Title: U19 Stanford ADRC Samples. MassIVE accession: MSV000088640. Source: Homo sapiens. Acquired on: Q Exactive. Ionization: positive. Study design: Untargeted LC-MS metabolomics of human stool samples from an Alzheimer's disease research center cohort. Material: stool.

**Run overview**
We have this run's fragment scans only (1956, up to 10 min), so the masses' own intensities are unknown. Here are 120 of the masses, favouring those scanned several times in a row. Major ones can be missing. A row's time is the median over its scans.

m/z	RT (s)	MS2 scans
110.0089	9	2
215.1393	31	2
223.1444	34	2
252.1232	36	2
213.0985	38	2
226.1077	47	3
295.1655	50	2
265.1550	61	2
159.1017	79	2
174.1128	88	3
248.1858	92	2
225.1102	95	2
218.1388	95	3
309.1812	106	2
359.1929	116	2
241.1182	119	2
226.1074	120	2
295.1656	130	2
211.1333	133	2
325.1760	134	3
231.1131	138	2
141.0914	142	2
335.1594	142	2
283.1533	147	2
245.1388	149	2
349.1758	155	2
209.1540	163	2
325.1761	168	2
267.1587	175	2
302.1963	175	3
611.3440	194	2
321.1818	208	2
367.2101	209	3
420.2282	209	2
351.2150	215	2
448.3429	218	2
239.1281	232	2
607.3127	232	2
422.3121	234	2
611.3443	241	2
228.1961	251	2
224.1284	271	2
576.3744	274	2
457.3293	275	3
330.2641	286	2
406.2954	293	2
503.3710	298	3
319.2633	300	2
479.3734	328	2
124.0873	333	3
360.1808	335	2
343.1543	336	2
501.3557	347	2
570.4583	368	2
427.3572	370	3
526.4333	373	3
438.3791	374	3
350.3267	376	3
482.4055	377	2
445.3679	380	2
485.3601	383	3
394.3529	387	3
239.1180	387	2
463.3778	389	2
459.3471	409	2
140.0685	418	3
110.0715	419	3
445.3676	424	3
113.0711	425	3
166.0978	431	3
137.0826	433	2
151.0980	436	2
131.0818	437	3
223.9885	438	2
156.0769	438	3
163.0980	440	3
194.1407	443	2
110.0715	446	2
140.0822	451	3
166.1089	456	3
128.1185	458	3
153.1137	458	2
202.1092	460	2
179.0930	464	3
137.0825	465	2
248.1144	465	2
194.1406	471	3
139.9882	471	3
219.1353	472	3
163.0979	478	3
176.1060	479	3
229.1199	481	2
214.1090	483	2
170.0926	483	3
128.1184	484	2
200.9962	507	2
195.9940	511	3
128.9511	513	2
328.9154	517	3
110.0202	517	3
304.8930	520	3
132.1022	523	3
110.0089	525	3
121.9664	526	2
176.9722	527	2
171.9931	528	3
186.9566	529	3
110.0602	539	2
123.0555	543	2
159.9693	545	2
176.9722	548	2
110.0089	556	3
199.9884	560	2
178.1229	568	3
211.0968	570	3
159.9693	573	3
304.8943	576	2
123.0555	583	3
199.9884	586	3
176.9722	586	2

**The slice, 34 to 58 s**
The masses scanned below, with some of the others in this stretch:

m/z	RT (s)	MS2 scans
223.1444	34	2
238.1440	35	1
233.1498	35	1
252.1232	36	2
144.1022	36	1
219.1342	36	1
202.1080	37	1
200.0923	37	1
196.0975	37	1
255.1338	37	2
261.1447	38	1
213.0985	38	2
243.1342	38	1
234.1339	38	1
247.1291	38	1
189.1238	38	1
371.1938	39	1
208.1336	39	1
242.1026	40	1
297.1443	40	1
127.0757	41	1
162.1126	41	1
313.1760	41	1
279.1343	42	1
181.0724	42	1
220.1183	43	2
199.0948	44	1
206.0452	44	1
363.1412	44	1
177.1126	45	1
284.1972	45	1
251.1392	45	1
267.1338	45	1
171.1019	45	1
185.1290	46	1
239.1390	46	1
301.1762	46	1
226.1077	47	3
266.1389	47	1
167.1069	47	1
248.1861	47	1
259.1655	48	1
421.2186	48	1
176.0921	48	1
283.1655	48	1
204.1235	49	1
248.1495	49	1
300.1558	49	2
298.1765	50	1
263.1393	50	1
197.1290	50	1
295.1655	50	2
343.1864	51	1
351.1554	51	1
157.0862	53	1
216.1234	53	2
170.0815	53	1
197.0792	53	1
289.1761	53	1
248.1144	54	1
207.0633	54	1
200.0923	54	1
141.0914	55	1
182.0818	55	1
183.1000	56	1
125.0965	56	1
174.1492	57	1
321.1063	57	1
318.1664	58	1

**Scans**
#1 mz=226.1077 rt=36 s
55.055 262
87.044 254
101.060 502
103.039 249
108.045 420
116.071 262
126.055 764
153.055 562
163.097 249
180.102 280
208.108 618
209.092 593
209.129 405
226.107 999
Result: The ion is C11H16NO4+.
Fragment ions:
  226.107 C11H16NO4+ (precursor)
  180.102 C10H14NO2+ (loss of CH2O2)
  153.055 C8H9O3+ (loss of C3H7NO)
  126.055 C6H8NO2+
  116.071 C5H10NO2+
  108.045 C6H6NO+
  103.039 C4H7O3+
  101.060 C5H9O2+
  87.044 C4H7O2+
  55.055 C4H7+

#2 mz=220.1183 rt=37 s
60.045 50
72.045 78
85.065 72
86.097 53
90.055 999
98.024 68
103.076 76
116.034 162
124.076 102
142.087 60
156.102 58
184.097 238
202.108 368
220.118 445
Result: C9H17NO5, seen as [M+H]+. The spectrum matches pantothenic acid, CC(C)(CO)C(O)C(=O)NCCC(=O)O (MSI level 2).
Fragment ions:
  220.118 C9H18NO5+ (precursor)
  202.108 C9H16NO4+ (loss of H2O)
  184.097 C9H14NO3+ (loss of 2 H2O)
  156.102 C8H14NO2+ (loss of CH2O2 + H2O)
  142.087 C7H12NO2+ (loss of C2H6O3)
  124.076 C7H10NO+
  116.034 C4H6NO3+ (piece *C(=O)NCCC(=O)O)
  103.076 C5H11O2+ (piece *C(O)C(C)(C)CO)
  98.024 C4H4NO2+
  90.055 C3H8NO2+
  86.097 C5H12N+
  85.065 C5H9O+
  72.045 C3H6NO+

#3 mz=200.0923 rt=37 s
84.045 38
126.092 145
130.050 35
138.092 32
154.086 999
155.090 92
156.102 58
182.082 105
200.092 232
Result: The ion is C9H14NO4+.
Fragment ions:
  200.092 C9H14NO4+ (precursor)
  182.082 C9H12NO3+ (loss of H2O)
  156.102 C8H14NO2+ (loss of CO2)
  154.086 C8H12NO2+ (loss of CH2O2)
  126.092 C7H12NO+ (loss of C2H2O3)

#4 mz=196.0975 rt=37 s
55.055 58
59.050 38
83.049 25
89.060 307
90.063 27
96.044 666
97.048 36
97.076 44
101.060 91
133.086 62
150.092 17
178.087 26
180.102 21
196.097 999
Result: The ion is C10H14NO3+.
Fragment ions:
  196.097 C10H14NO3+ (precursor)
  101.060 C5H9O2+ (loss of C5H5NO)
  96.044 C5H6NO+
  89.060 C4H9O2+
  59.050 C3H7O+
  55.055 C4H7+

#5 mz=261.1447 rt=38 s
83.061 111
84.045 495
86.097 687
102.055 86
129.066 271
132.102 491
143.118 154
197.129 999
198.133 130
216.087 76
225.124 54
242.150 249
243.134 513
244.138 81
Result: Likely formula C11H20N2O5 ([M+H]+, ion C11H21N2O5+).
Structure candidates for C11H20N2O5 [M+H]+, most likely first:
  0.43 glutamylisoleucine, CCC(C)C(NC(=O)C(N)CCC(=O)O)C(=O)O
  0.03 Glu-Leu, CC(C)CC(NC(=O)C(N)CCC(=O)O)C(=O)O
  0.03 gamma-Glu-Ile, CCC(C)C(NC(=O)CCC(N)C(=O)O)C(=O)O
  0.51 other
Fragment ions:
  243.134 C11H19N2O4+ (loss of H2O)
  225.124 C11H17N2O3+ (loss of 2 H2O)
  216.087 C9H14NO5+ (loss of C2H7N)
  197.129 C10H17N2O2+ (loss of CH2O2 + H2O)
  143.118 C7H15N2O+
  132.102 C6H14NO2+
  129.066 C5H9N2O2+
  102.055 C4H8NO2+
  86.097 C5H12N+
  84.045 C4H6NO+
  83.061 C4H7N2+

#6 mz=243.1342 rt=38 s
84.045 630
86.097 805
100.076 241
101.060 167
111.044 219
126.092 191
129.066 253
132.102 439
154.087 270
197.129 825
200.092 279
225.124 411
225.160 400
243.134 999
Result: Comes out with scan 5, and together they fit one molecule, C11H20N2O5, as [M+H]+ there and [M+H-H2O]+ here. So this ion is probably C11H19N2O4+.
Fragment ions:
  243.134 C11H19N2O4+ (precursor)
  225.124 C11H17N2O3+ (loss of H2O)
  200.092 C9H14NO4+ (loss of C2H5N)
  197.129 C10H17N2O2+ (loss of CH2O2)
  154.087 C8H12NO2+ (loss of C3H7NO2)
  132.102 C6H14NO2+
  129.066 C5H9N2O2+
  126.092 C7H12NO+
  111.044 C6H7O2+
  101.060 C5H9O2+
  100.076 C5H10NO+
  86.097 C5H12N+
  84.045 C4H6NO+

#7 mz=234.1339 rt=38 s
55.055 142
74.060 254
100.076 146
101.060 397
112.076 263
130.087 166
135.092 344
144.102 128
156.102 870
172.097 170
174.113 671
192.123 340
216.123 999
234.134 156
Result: Likely formula C10H19NO5 ([M+H]+, ion C10H20NO5+).
Fragment ions:
  234.134 C10H20NO5+ (precursor)
  216.123 C10H18NO4+ (loss of H2O)
  192.123 C8H18NO4+ (loss of C2H2O)
  174.113 C8H16NO3+ (loss of C2H4O2)
  172.097 C8H14NO3+ (loss of C2H6O2)
  156.102 C8H14NO2+ (loss of C2H6O3)
  144.102 C7H14NO2+ (loss of C3H6O3)
  130.087 C6H12NO2+
  112.076 C6H10NO+
  101.060 C5H9O2+
  100.076 C5H10NO+
  74.060 C3H8NO+
  55.055 C4H7+

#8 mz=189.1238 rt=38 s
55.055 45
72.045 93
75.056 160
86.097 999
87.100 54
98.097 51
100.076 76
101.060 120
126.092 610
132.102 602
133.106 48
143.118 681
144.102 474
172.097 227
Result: The ion is C8H17N2O3+.
Fragment ions:
  172.097 C8H14NO3+ (loss of NH3)
  144.102 C7H14NO2+ (loss of CH3NO)
  143.118 C7H15N2O+ (loss of CH2O2)
  132.102 C6H14NO2+ (loss of C2H3NO)
  126.092 C7H12NO+ (loss of CH5NO2)
  101.060 C5H9O2+ (loss of C3H8N2O)
  100.076 C5H10NO+ (loss of C3H7NO2)
  98.097 C6H12N+ (loss of C2H5NO3)
  86.097 C5H12N+
  75.056 C2H7N2O+
  72.045 C3H6NO+
  55.055 C4H7+

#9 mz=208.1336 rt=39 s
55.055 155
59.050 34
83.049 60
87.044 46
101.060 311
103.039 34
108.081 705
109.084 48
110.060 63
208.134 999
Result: The ion is C12H18NO2+.
Fragment ions:
  208.134 C12H18NO2+ (precursor)
  110.060 C6H8NO+ (loss of C6H10O)
  108.081 C7H10N+
  101.060 C5H9O2+
  87.044 C4H7O2+
  83.049 C5H7O+
  59.050 C3H7O+
  55.055 C4H7+

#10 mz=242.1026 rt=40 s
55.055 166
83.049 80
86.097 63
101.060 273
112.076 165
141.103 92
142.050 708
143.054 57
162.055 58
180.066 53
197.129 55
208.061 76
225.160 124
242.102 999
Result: Likely formula C11H15NO5 ([M+H]+, ion C11H16NO5+).
Fragment ions:
  242.102 C11H16NO5+ (precursor)
  208.061 C10H10NO4+
  180.066 C9H10NO3+ (loss of C2H6O2)
  162.055 C9H8NO2+
  142.050 C6H8NO3+
  112.076 C6H10NO+
  101.060 C5H9O2+
  86.097 C5H12N+
  83.049 C5H7O+
  55.055 C4H7+

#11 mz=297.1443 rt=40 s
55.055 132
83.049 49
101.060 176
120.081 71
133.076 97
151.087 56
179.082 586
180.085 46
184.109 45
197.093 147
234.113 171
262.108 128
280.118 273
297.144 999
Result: Best ion formula, uncertain: C14H21N2O5+. This ion alone may not settle the call.
Fragment ions:
  297.144 C14H21N2O5+ (precursor)
  280.118 C14H18NO5+ (loss of NH3)
  262.108 C14H16NO4+ (loss of H2O + NH3)
  234.113 C13H16NO3+ (loss of CH5NO2)
  197.093 C9H13N2O3+
  179.082 C9H11N2O2+
  151.087 C8H11N2O+
  133.076 C8H9N2+
  120.081 C8H10N+
  101.060 C5H9O2+
  83.049 C5H7O+
  55.055 C4H7+

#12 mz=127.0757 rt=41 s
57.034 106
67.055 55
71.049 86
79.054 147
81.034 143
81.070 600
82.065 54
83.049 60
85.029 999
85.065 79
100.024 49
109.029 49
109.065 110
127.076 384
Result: The ion is C7H11O2+.
Fragment ions:
  127.076 C7H11O2+ (precursor)
  109.065 C7H9O+ (loss of H2O)
  85.065 C5H9O+ (loss of C2H2O)
  85.029 C4H5O2+ (loss of C3H6)
  83.049 C5H7O+ (loss of C2H4O)
  81.070 C6H9+ (loss of CH2O2)
  81.034 C5H5O+ (loss of C2H6O)
  79.054 C6H7+ (loss of CH4O2)
  71.049 C4H7O+ (loss of C3H4O)
  67.055 C5H7+ (loss of C2H4O2)
  57.034 C3H5O+ (loss of C4H6O)

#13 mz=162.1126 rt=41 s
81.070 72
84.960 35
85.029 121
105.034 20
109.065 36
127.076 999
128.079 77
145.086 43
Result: The ion is C7H16NO3+.
Fragment ions:
  145.086 C7H13O3+ (loss of NH3)
  127.076 C7H11O2+ (loss of H2O + NH3)
  85.029 C4H5O2+
  81.070 C6H9+

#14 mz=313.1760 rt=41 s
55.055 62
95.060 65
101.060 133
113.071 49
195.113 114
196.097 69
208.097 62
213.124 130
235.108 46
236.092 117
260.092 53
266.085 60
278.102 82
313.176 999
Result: Likely formula C15H24N2O5 ([M+H]+, ion C15H25N2O5+).
Fragment ions:
  313.176 C15H25N2O5+ (precursor)
  236.092 C12H14NO4+
  235.108 C12H15N2O3+
  213.124 C10H17N2O3+
  208.097 C11H14NO3+
  196.097 C10H14NO3+
  195.113 C10H15N2O2+
  113.071 C5H9N2O+
  101.060 C5H9O2+
  95.060 C5H7N2+
  55.055 C4H7+

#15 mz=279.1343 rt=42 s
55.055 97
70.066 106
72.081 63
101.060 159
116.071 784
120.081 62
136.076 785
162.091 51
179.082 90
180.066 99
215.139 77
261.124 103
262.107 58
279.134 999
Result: Level 3: C14H18N2O4 | [M+H]+ | tyrosyl-proline or isomer | NC(Cc1ccc(O)cc1)C(=O)N1CCCC1C(=O)O.
Fragment ions:
  279.134 C14H19N2O4+ (precursor)
  262.107 C14H16NO4+ (loss of NH3)
  136.076 C8H10NO+
  120.081 C8H10N+
  116.071 C5H10NO2+
  72.081 C4H10N+
  70.066 C4H8N+

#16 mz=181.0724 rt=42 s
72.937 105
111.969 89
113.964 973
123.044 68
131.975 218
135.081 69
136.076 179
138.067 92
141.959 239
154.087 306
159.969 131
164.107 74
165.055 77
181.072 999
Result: The ion is C7H9N4O2+. Much of the strong signal is not assigned to this ion.

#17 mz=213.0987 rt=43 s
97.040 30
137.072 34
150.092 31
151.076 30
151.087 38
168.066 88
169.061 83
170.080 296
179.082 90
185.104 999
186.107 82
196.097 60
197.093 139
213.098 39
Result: Likely formula C8H12N4O3 ([M+H]+, ion C8H13N4O3+).
Structure candidates for C8H12N4O3 [M+H]+, most likely first:
  0.48 CN(C=O)c1c(N)n(C)c(=O)n(C)c1=O
  0.52 other
Fragment ions:
  213.098 C8H13N4O3+ (precursor)
  185.104 C7H13N4O2+ (loss of CO)
  170.080 C6H10N4O2+•
  169.061 C7H9N2O3+ (loss of CH4N2)

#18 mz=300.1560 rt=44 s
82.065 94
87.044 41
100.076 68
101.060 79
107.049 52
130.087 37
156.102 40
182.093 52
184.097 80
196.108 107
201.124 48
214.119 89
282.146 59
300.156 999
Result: Best ion formula, uncertain: C13H22N3O5+. A better scan would help confirm this.
Fragment ions:
  300.156 C13H22N3O5+ (precursor)
  282.146 C13H20N3O4+ (loss of H2O)
  214.119 C9H16N3O3+ (loss of C4H6O2)
  201.124 C9H17N2O3+ (loss of C4H5NO2)
  196.108 C9H14N3O2+
  184.097 C9H14NO3+
  182.093 C8H12N3O2+
  156.102 C8H14NO2+
  130.087 C6H12NO2+
  107.049 C7H7O+
  101.060 C5H9O2+
  100.076 C5H10NO+
  87.044 C4H7O2+
  82.065 C5H8N+

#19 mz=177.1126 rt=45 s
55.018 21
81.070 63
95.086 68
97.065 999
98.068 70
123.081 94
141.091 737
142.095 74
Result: Likely formula C8H16O4 ([M+H]+, ion C8H17O4+).
Structure candidates for C8H16O4 [M+H]+, most likely first:
  0.18 CC(O)C1(O)CCC(O)OC1C (in silico)
  0.04 2,3-Dihydropyrenophorolic acid, CC(O)CCC(O)CCC(=O)O
  0.78 other
Fragment ions:
  141.091 C8H13O2+ (loss of 2 H2O)
  123.081 C8H11O+ (loss of 3 H2O)
  97.065 C6H9O+
  95.086 C7H11+
  81.070 C6H9+

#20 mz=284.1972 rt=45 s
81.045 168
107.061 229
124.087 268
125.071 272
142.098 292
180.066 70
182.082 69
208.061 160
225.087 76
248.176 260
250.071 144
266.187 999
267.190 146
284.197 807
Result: Likely formula C14H25N3O3 ([M+H]+, ion C14H26N3O3+).
Structure candidates for C14H25N3O3 [M+H]+, most likely first:
  0.06 CCCCCC(O)CC(=O)NC(CO)Cc1cnc[nH]1 (in silico)
  0.03 O=C(CCCCCCCO)NC(CO)Cc1cnc[nH]1 (in silico)
  0.03 CCC(O)CCCCC(=O)NC(CO)Cc1cnc[nH]1 (in silico)
  0.88 other
Fragment ions:
  284.197 C14H26N3O3+ (precursor)
  266.187 C14H24N3O2+ (loss of H2O)
  248.176 C14H22N3O+ (loss of 2 H2O)
  182.082 C9H12NO3+
  142.098 C6H12N3O+
  125.071 C6H9N2O+
  124.087 C6H10N3+
  107.061 C6H7N2+
  81.045 C4H5N2+

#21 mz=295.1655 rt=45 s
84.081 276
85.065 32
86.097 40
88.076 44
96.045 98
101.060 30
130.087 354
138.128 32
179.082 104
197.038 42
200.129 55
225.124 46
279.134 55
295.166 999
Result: The ion is C15H23N2O4+.
Fragment ions:
  295.166 C15H23N2O4+ (precursor)
  279.134 C14H19N2O4+ (loss of CH4)
  225.124 C11H17N2O3+ (loss of C4H6O)
  200.129 C10H18NO3+ (loss of C5H5NO)
  179.082 C9H11N2O2+
  138.128 C9H16N+
  130.087 C6H12NO2+
  101.060 C5H9O2+
  96.045 C5H6NO+
  88.076 C4H10NO+
  86.097 C5H12N+
  85.065 C5H9O+
  84.081 C5H10N+

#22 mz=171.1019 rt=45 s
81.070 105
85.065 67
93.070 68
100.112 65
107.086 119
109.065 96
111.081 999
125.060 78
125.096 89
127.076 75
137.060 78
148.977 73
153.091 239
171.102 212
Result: Likely formula C9H14O3 ([M+H]+, ion C9H15O3+).
Fragment ions:
  171.102 C9H15O3+ (precursor)
  153.091 C9H13O2+ (loss of H2O)
  137.060 C8H9O2+
  127.076 C7H11O2+ (loss of C2H4O)
  125.096 C8H13O+ (loss of CH2O2)
  125.060 C7H9O2+ (loss of C2H6O)
  111.081 C7H11O+ (loss of C2H4O2)
  109.065 C7H9O+ (loss of C2H6O2)
  107.086 C8H11+ (loss of CH2O2 + H2O)
  93.070 C7H9+ (loss of C2H6O3)
  85.065 C5H9O+ (loss of C4H6O2)
  81.070 C6H9+ (loss of C3H6O3)

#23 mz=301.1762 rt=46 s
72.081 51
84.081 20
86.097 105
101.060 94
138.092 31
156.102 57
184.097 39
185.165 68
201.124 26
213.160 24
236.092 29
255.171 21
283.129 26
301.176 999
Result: The ion is C14H25N2O5+.
Fragment ions:
  301.176 C14H25N2O5+ (precursor)
  255.171 C13H23N2O3+ (loss of CH2O2)
  213.160 C11H21N2O2+ (loss of C3H4O3)
  201.124 C9H17N2O3+
  185.165 C10H21N2O+
  184.097 C9H14NO3+
  156.102 C8H14NO2+
  138.092 C8H12NO+
  101.060 C5H9O2+
  86.097 C5H12N+
  84.081 C5H10N+
  72.081 C4H10N+

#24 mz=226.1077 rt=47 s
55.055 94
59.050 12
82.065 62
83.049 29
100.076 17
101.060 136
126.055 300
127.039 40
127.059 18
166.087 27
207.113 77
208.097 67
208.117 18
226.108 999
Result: The ion is C11H16NO4+.
Fragment ions:
  226.108 C11H16NO4+ (precursor)
  208.097 C11H14NO3+ (loss of H2O)
  166.087 C9H12NO2+ (loss of C2H4O2)
  127.039 C6H7O3+ (loss of C5H9NO)
  126.055 C6H8NO2+
  101.060 C5H9O2+
  100.076 C5H10NO+
  83.049 C5H7O+
  82.065 C5H8N+
  59.050 C3H7O+
  55.055 C4H7+

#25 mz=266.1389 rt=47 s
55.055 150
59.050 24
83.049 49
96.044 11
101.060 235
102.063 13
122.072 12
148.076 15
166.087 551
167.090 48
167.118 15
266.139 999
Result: Best ion formula, uncertain: C14H20NO4+.
Fragment ions:
  266.139 C14H20NO4+ (precursor)
  166.087 C9H12NO2+
  101.060 C5H9O2+
  83.049 C5H7O+
  59.050 C3H7O+
  55.055 C4H7+

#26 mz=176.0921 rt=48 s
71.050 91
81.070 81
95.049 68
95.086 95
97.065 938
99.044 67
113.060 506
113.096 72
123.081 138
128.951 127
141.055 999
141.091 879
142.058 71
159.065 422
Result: The ion is C7H14NO4+.
Fragment ions:
  159.065 C7H11O4+ (loss of NH3)
  141.055 C7H9O3+ (loss of H2O + NH3)
  113.060 C6H9O2+ (loss of CH5NO2)
  99.044 C5H7O2+ (loss of C2H7NO2)
  97.065 C6H9O+ (loss of CH5NO3)
  95.049 C6H7O+
  81.070 C6H9+ (loss of CH5NO4)
  71.050 C4H7O+

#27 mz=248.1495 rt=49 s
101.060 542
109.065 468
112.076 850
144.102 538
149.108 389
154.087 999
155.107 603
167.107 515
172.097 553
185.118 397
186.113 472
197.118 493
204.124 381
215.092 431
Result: Likely formula C11H21NO5 ([M+H]+, ion C11H22NO5+).
Fragment ions:
  204.124 C9H18NO4+ (loss of C2H4O)
  186.113 C9H16NO3+ (loss of C2H6O2)
  185.118 C10H17O3+ (loss of CH5NO2)
  172.097 C8H14NO3+ (loss of C3H8O2)
  167.107 C10H15O2+
  155.107 C9H15O2+ (loss of C2H7NO3)
  154.087 C8H12NO2+
  144.102 C7H14NO2+
  112.076 C6H10NO+
  109.065 C7H9O+
  101.060 C5H9O2+

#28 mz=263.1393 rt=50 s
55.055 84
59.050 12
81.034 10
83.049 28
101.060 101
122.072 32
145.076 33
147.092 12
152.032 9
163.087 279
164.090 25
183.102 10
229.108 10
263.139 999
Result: Best ion formula, uncertain: C14H19N2O3+.
Fragment ions:
  263.139 C14H19N2O3+ (precursor)
  163.087 C9H11N2O+
  147.092 C9H11N2+
  145.076 C9H9N2+
  101.060 C5H9O2+
  83.049 C5H7O+
  59.050 C3H7O+
  55.055 C4H7+

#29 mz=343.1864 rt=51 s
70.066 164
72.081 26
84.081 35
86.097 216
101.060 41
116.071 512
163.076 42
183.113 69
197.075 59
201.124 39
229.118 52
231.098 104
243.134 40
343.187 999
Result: C16H27N2O6+ fits the precursor's mass; [M+H]+ of C16H26N2O6. Structure not assigned.
Fragment ions:
  343.187 C16H27N2O6+ (precursor)
  243.134 C11H19N2O4+
  231.098 C9H15N2O5+
  229.118 C10H17N2O4+
  201.124 C9H17N2O3+
  183.113 C9H15N2O2+
  163.076 C10H11O2+
  116.071 C5H10NO2+
  101.060 C5H9O2+
  86.097 C5H12N+
  84.081 C5H10N+
  72.081 C4H10N+
  70.066 C4H8N+

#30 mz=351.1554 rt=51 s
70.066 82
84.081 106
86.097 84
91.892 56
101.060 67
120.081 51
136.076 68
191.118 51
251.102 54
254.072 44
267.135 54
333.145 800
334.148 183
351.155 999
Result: Best ion formula, uncertain: C17H23N2O6+.
Fragment ions:
  351.155 C17H23N2O6+ (precursor)
  333.145 C17H21N2O5+ (loss of H2O)
  267.135 C13H19N2O4+ (loss of C4H4O2)
  251.102 C12H15N2O4+
  191.118 C11H15N2O+
  136.076 C8H10NO+
  120.081 C8H10N+
  101.060 C5H9O2+
  86.097 C5H12N+
  84.081 C5H10N+
  70.066 C4H8N+

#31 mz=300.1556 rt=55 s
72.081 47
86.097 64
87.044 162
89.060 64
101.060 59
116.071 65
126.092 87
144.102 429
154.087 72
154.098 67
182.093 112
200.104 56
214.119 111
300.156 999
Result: Best ion formula, uncertain: C13H22N3O5+.
Fragment ions:
  300.156 C13H22N3O5+ (precursor)
  214.119 C9H16N3O3+ (loss of C4H6O2)
  200.104 C8H14N3O3+
  182.093 C8H12N3O2+
  154.098 C7H12N3O+
  154.087 C8H12NO2+
  144.102 C7H14NO2+
  126.092 C7H12NO+
  116.071 C5H10NO2+
  101.060 C5H9O2+
  89.060 C4H9O2+
  87.044 C4H7O2+
  86.097 C5H12N+
  72.081 C4H10N+

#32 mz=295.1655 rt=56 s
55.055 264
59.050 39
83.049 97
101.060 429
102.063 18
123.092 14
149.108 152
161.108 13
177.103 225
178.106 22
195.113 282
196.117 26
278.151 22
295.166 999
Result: The ion is C15H23N2O4+.
Fragment ions:
  295.166 C15H23N2O4+ (precursor)
  195.113 C10H15N2O2+
  177.103 C10H13N2O+
  149.108 C9H13N2+
  101.060 C5H9O2+
  83.049 C5H7O+
  59.050 C3H7O+
  55.055 C4H7+

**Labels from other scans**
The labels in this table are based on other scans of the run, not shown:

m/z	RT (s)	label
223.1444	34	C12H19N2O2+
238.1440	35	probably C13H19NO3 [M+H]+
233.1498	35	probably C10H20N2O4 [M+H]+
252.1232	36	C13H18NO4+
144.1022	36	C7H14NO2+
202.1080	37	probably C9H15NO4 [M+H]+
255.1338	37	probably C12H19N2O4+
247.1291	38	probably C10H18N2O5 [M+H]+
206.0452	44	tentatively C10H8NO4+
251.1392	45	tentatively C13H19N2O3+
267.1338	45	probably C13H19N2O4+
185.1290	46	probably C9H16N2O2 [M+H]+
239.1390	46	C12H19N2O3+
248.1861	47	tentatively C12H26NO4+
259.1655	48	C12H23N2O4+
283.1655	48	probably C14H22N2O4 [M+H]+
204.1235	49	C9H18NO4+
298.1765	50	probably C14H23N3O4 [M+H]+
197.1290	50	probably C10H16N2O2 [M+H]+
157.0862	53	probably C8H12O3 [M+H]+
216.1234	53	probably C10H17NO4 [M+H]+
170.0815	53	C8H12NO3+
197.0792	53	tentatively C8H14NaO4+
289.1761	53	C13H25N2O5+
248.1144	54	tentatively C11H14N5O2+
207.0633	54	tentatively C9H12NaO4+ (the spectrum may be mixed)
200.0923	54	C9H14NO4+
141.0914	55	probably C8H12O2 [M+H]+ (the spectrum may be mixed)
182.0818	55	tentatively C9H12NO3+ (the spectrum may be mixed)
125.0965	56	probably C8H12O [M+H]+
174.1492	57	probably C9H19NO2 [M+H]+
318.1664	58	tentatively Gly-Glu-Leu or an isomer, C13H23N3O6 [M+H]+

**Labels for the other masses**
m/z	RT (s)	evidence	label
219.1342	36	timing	probably [M+NH4]+ of the molecule that gives 202.1080 (C9H15NO4)
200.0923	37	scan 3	C9H14NO4+
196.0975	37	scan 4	C10H14NO3+
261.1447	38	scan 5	probably C11H20N2O5 [M+H]+
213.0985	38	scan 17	probably C8H12N4O3 [M+H]+
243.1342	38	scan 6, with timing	probably [M+H-H2O]+ of the molecule that gives 261.1447 (C11H20N2O5)
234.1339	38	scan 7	probably C10H19NO5 [M+H]+
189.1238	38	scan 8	C8H17N2O3+
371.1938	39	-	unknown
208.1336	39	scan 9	C12H18NO2+
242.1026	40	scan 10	probably C11H15NO5 [M+H]+
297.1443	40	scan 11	tentatively C14H21N2O5+
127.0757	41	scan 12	C7H11O2+
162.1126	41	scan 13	C7H16NO3+
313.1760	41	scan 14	probably C15H24N2O5 [M+H]+
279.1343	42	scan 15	tentatively tyrosyl-proline or an isomer, C14H18N2O4 [M+H]+
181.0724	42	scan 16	probably C7H9N4O2+ (the spectrum may be mixed)
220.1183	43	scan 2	putatively pantothenic acid, C9H17NO5 [M+H]+
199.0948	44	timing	probably [M+Na]+ of the molecule that gives 177.1126 (C8H16O4)
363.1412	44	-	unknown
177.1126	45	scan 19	probably C8H16O4 [M+H]+
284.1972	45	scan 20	probably C14H25N3O3 [M+H]+
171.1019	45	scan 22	probably C9H14O3 [M+H]+
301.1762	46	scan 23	C14H25N2O5+
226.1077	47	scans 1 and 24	C11H16NO4+
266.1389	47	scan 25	tentatively C14H20NO4+
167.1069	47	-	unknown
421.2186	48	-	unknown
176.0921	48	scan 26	C7H14NO4+
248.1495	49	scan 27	probably C11H21NO5 [M+H]+
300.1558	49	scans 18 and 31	tentatively C13H22N3O5+
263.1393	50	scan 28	tentatively C14H19N2O3+
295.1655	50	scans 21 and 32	C15H23N2O4+
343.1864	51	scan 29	probably C16H26N2O6 [M+H]+
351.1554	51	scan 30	tentatively C17H23N2O6+
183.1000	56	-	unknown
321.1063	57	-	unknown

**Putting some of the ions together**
- At 37 s, 2 masses probably come from one molecule, C9H15NO4: 202.1080 [M+H]+ and 219.1342 [M+NH4]+.
- At 38 s, 2 masses probably come from one molecule, C11H20N2O5: 261.1447 [M+H]+ and 243.1342 [M+H-H2O]+.
- At 45 s, 2 masses probably come from one molecule, C8H16O4: 177.1126 [M+H]+ and 199.0948 [M+Na]+.